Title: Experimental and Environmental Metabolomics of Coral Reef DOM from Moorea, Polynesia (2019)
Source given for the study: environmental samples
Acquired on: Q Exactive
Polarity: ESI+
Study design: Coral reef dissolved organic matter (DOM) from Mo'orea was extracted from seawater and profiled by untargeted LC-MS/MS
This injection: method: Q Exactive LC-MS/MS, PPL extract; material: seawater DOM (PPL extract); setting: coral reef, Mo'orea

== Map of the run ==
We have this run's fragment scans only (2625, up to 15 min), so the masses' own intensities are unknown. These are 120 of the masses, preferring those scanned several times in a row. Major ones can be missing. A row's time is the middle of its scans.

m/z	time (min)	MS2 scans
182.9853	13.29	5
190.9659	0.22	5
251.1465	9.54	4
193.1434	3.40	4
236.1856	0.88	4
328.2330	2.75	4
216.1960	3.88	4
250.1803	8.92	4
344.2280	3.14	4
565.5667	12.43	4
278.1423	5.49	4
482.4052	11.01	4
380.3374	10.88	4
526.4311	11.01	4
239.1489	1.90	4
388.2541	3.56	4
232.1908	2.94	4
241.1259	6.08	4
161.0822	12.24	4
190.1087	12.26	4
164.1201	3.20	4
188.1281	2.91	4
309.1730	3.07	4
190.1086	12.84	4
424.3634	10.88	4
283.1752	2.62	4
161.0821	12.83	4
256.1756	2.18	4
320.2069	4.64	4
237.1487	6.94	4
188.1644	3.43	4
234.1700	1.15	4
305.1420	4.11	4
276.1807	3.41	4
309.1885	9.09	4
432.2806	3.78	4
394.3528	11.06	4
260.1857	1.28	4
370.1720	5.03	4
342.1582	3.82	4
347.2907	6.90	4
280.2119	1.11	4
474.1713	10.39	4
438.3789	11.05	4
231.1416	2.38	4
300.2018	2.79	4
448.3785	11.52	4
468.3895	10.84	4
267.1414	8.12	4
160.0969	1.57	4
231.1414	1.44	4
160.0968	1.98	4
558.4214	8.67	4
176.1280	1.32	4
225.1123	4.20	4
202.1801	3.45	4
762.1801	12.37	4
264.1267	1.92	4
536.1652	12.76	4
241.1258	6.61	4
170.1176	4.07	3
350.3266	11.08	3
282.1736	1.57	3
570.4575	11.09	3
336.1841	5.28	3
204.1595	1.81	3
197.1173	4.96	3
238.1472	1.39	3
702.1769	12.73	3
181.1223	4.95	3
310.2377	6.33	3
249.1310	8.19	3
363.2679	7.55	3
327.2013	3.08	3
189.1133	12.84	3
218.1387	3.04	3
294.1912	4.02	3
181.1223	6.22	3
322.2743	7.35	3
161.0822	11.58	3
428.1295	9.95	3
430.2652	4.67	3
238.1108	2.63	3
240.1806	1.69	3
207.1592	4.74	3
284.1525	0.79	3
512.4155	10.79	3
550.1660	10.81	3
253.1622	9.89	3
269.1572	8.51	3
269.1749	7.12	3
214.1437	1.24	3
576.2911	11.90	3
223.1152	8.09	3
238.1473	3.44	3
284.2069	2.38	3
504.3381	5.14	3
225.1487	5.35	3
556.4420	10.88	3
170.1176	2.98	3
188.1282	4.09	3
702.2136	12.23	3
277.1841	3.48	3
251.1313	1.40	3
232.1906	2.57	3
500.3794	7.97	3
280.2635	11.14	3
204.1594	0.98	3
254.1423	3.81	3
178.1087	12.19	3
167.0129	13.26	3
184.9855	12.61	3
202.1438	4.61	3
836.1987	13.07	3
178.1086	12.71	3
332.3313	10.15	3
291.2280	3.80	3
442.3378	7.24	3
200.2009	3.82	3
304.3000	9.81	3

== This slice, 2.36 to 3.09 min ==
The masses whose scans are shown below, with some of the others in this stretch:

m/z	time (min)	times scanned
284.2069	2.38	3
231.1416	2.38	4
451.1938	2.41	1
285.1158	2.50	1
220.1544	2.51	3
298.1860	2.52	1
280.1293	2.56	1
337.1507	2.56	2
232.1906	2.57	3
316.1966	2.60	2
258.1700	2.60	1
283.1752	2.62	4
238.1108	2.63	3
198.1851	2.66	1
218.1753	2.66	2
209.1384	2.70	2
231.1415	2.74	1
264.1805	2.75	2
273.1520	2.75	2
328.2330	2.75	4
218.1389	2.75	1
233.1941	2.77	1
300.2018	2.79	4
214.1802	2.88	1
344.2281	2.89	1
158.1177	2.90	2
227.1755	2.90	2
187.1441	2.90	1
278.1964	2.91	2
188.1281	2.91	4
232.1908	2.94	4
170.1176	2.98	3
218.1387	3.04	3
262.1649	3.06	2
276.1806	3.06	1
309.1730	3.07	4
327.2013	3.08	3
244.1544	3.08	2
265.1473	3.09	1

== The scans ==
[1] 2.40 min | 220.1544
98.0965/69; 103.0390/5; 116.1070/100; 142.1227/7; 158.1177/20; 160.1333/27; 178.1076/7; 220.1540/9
Composition C10H22NO4+; not identified further. (p = 1.00).
Annotated peaks: 98.0965 C6H12N+ | 103.0390 C4H7O3+ | 116.1070 C6H14NO+ | 142.1227 C8H16NO+ (C2H6O3 lost) | 158.1177 C8H16NO2+ (C2H6O2 lost) | 160.1333 C8H18NO2+ (C2H4O2 lost) | 178.1076 C7H16NO4+ (C3H6 lost) | 220.1540 C10H22NO4+ precursor

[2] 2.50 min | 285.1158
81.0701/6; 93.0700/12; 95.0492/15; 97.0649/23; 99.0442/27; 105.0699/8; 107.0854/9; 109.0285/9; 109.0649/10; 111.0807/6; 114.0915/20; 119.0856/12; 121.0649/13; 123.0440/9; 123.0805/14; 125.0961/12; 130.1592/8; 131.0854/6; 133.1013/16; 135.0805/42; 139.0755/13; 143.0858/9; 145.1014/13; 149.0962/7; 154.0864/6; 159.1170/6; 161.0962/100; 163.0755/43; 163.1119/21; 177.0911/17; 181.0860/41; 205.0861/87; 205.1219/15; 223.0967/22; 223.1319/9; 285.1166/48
By mass alone: 163.1119 C11H15O+, 159.1170 C12H15+, 149.0962 C10H13O+, 145.1014 C11H13+, 143.0858 C11H11+, 139.0755 C8H11O2+, 135.0805 C9H11O+, 133.1013 C10H13+, 131.0854 C10H11+, 125.0961 C8H13O+, 123.0805 C8H11O+, 123.0440 C7H7O2+, 121.0649 C8H9O+, 119.0856 C9H11+, 111.0807 C7H11O+, 109.0649 C7H9O+, 109.0285 C6H5O2+, 107.0854 C8H11+, 105.0699 C8H9+, 99.0442 C5H7O2+, 97.0649 C6H9O+, 95.0492 C6H7O+, 93.0700 C7H9+, 81.0701 C6H9+.

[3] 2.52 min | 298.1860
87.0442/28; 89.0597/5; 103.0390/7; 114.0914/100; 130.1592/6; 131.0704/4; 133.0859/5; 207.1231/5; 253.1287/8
Composition C12H28NO7+; not identified further. (p = 0.97).
Annotated peaks: 87.0442 C4H7O2+ | 89.0597 C4H9O2+ | 103.0390 C4H7O3+ | 131.0704 C6H11O3+ | 133.0859 C6H13O3+ | 207.1231 C9H19O5+ (C3H9NO2 lost) | 253.1287 C10H21O7+ (C2H7N lost)

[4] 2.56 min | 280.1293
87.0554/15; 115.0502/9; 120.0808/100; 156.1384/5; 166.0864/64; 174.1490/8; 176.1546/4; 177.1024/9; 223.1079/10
Likely Gly-Gly-Phe, NCC(=O)NCC(=O)NC(Cc1ccccc1)C(=O)O or a close isomer (C13H17N3O4, [M+H]+). (p = 0.74). Class: Carboxylic acids and derivatives.
Annotated peaks: 87.0554 C3H7N2O+ | 115.0502 C4H7N2O2+ | 120.0808 C8H10N+ | 166.0864 C9H12NO2+ | 177.1024 C10H13N2O+ | 223.1079 C11H15N2O3+ (C2H3NO lost)

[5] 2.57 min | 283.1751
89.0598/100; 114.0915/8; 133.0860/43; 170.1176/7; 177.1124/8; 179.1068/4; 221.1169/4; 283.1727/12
Tentative: Hexaethylene glycol (C12H26O7, [M+H]+), OCCOCCOCCOCCOCCOCCO, or a close isomer. Compound class: Organic oxygen compounds / Organooxygen compounds.
Annotated peaks: 89.0598 C4H9O2+ | 133.0860 C6H13O3+ | 177.1124 C8H17O4+ | 283.1727 C12H27O7+ precursor

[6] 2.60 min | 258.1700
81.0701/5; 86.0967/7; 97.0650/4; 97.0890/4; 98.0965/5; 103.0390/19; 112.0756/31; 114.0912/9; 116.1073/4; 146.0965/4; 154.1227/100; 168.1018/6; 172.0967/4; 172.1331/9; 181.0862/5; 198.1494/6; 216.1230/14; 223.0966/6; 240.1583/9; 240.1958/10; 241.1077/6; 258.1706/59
Composition C13H24NO4+; not identified further. (p = 0.95).
Annotated peaks: 81.0701 C6H9+ | 86.0967 C5H12N+ | 97.0650 C6H9O+ | 98.0965 C6H12N+ | 103.0390 C4H7O3+ | 112.0756 C6H10NO+ | 114.0912 C6H12NO+ | 116.1073 C6H14NO+ | 146.0965 C10H12N+ | 154.1227 C9H16NO+ | 168.1018 C9H14NO2+ (C4H10O2 lost) | 172.0967 C8H14NO3+ (C5H10O lost) | 172.1331 C9H18NO2+ (C4H6O2 lost) | 181.0862 C10H13O3+ | 198.1494 C11H20NO2+ (C2H4O2 lost) | 216.1230 C10H18NO4+ (C3H6 lost) | 258.1706 C13H24NO4+ precursor

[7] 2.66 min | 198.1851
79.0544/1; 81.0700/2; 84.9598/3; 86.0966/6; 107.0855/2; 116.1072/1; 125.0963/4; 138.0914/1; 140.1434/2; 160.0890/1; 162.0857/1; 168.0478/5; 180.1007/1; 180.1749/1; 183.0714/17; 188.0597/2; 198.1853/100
Best ion formula, uncertain: C12H24NO+. This spectrum alone may not be enough to confirm it.

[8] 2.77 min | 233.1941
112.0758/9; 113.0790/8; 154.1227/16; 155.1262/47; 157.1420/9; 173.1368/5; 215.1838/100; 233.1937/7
Composition C12H26NO3+; not identified further. What was isolated is the M+1 isotope of that ion.

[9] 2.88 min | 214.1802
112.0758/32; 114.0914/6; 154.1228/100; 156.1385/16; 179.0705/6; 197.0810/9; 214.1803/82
Composition C12H24NO2+; not identified further. (p = 0.99).
Annotated peaks: 112.0758 C6H10NO+ | 114.0914 C6H12NO+ | 154.1228 C9H16NO+ (C3H8O lost) | 156.1385 C9H18NO+ (C3H6O lost) | 214.1803 C12H24NO2+ precursor

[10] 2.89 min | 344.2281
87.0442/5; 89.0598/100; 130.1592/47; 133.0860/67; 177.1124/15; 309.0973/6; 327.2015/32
Composition C14H34NO8+; not identified further. (p = 1.00).
Annotated peaks: 87.0442 C4H7O2+ | 89.0598 C4H9O2+ | 133.0860 C6H13O3+ | 177.1124 C8H17O4+ | 327.2015 C14H31O8+ (NH3 lost)

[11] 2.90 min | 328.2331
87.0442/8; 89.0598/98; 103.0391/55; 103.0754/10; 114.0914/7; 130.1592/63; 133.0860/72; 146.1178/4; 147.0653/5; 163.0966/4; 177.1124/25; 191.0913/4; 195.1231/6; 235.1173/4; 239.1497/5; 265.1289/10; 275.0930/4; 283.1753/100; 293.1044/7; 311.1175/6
Composition C14H34NO7+; not identified further. (p = 0.95). Class: Organooxygen compounds.
Annotated peaks: 87.0442 C4H7O2+ | 89.0598 C4H9O2+ | 103.0391 C4H7O3+ | 103.0754 C5H11O2+ | 133.0860 C6H13O3+ | 147.0653 C6H11O4+ | 163.0966 C7H15O4+ | 177.1124 C8H17O4+ | 195.1231 C8H19O5+ | 239.1497 C10H23O6+ (C4H11NO lost) | 283.1753 C12H27O7+ (C2H7N lost)

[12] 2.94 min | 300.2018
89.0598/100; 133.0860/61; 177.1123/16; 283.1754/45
C12H26O7, seen as [M+NH4]+; assigned to Hexaethylene glycol, OCCOCCOCCOCCOCCOCCO. (p = 0.95). Class: Organooxygen compounds.
Chance of each structure for C12H26O7 [M+NH4]+: Hexaethylene glycol, OCCOCCOCCOCCOCCOCCO 0.95 | not listed 0.05
Annotated peaks: 89.0598 C4H9O2+ | 133.0860 C6H13O3+ | 283.1754 C12H27O7+ (NH3 lost)

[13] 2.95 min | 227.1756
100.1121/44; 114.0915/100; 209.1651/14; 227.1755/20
Composition C12H23N2O2+; not identified further. (p = 0.99).
Annotated peaks: 100.1121 C6H14N+ | 114.0915 C6H12NO+ | 209.1651 C12H21N2O+ (H2O lost) | 227.1755 C12H23N2O2+ precursor

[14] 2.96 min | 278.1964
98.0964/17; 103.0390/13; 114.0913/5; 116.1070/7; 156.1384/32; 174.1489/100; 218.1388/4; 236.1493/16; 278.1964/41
Composition C13H28NO5+; not identified further. (p = 0.97). Class: Carboxylic acids and derivatives.
Annotated peaks: 98.0964 C6H12N+ | 103.0390 C4H7O3+ | 114.0913 C6H12NO+ | 116.1070 C6H14NO+ | 156.1384 C9H18NO+ | 174.1489 C9H20NO2+ | 218.1388 C10H20NO4+ (C3H8O lost) | 236.1493 C10H22NO5+ (C3H6 lost) | 278.1964 C13H28NO5+ precursor

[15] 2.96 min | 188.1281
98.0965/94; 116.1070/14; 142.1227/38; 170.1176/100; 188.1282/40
Composition C9H18NO3+; not identified further. (p = 1.00).
Annotated peaks: 98.0965 C6H12N+ (C3H6O3 lost) | 116.1070 C6H14NO+ (C3H4O2 lost) | 142.1227 C8H16NO+ (CH2O2 lost) | 170.1176 C9H16NO2+ (H2O lost) | 188.1282 C9H18NO3+ precursor

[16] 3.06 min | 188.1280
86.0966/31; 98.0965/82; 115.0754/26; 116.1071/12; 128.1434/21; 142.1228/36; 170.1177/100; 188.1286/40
Composition C9H18NO3+; not identified further. (p = 1.00).
Annotated peaks: 86.0966 C5H12N+ | 98.0965 C6H12N+ (C3H6O3 lost) | 115.0754 C6H11O2+ (C3H7NO lost) | 116.1071 C6H14NO+ (C3H4O2 lost) | 142.1228 C8H16NO+ (CH2O2 lost) | 170.1177 C9H16NO2+ (H2O lost) | 188.1286 C9H18NO3+ precursor

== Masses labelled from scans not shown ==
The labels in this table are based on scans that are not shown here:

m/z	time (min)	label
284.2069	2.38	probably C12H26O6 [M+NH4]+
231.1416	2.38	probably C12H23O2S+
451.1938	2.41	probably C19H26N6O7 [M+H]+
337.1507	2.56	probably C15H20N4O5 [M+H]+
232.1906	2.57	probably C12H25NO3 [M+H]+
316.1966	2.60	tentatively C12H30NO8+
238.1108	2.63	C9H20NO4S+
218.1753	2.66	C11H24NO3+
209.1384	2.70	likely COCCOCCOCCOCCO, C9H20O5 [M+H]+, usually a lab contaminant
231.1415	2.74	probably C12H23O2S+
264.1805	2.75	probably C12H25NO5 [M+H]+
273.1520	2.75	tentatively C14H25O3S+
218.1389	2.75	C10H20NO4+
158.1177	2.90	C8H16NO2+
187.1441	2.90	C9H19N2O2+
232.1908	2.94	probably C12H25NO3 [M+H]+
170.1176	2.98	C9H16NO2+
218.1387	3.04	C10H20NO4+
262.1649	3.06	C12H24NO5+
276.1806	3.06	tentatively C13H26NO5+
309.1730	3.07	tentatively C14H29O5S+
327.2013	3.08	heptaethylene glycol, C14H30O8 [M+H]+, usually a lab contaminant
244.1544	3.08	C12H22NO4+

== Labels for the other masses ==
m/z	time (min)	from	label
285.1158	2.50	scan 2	no label
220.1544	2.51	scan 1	C10H22NO4+
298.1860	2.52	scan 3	C12H28NO7+
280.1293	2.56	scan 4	likely Gly-Gly-Phe or an isomer, C13H17N3O4 [M+H]+
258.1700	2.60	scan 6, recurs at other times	C13H24NO4+ (perhaps background, or a peak's tail)
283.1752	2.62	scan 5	tentatively Hexaethylene glycol or an isomer, C12H26O7 [M+H]+, usually a lab contaminant
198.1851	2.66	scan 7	tentatively C12H24NO+
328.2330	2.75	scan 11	C14H34NO7+
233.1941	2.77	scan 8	perhaps an isotope peak of C12H26NO3+
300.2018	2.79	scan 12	Hexaethylene glycol, C12H26O7 [M+NH4]+, usually a lab contaminant
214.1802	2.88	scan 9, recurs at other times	C12H24NO2+ (perhaps background, or a peak's tail)
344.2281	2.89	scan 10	C14H34NO8+, in a PEG-type series, so probably a contaminant
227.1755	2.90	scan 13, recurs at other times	C12H23N2O2+ (perhaps background, or a peak's tail)
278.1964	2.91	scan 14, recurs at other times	C13H28NO5+ (perhaps background, or a peak's tail)
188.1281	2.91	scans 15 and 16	C9H18NO3+
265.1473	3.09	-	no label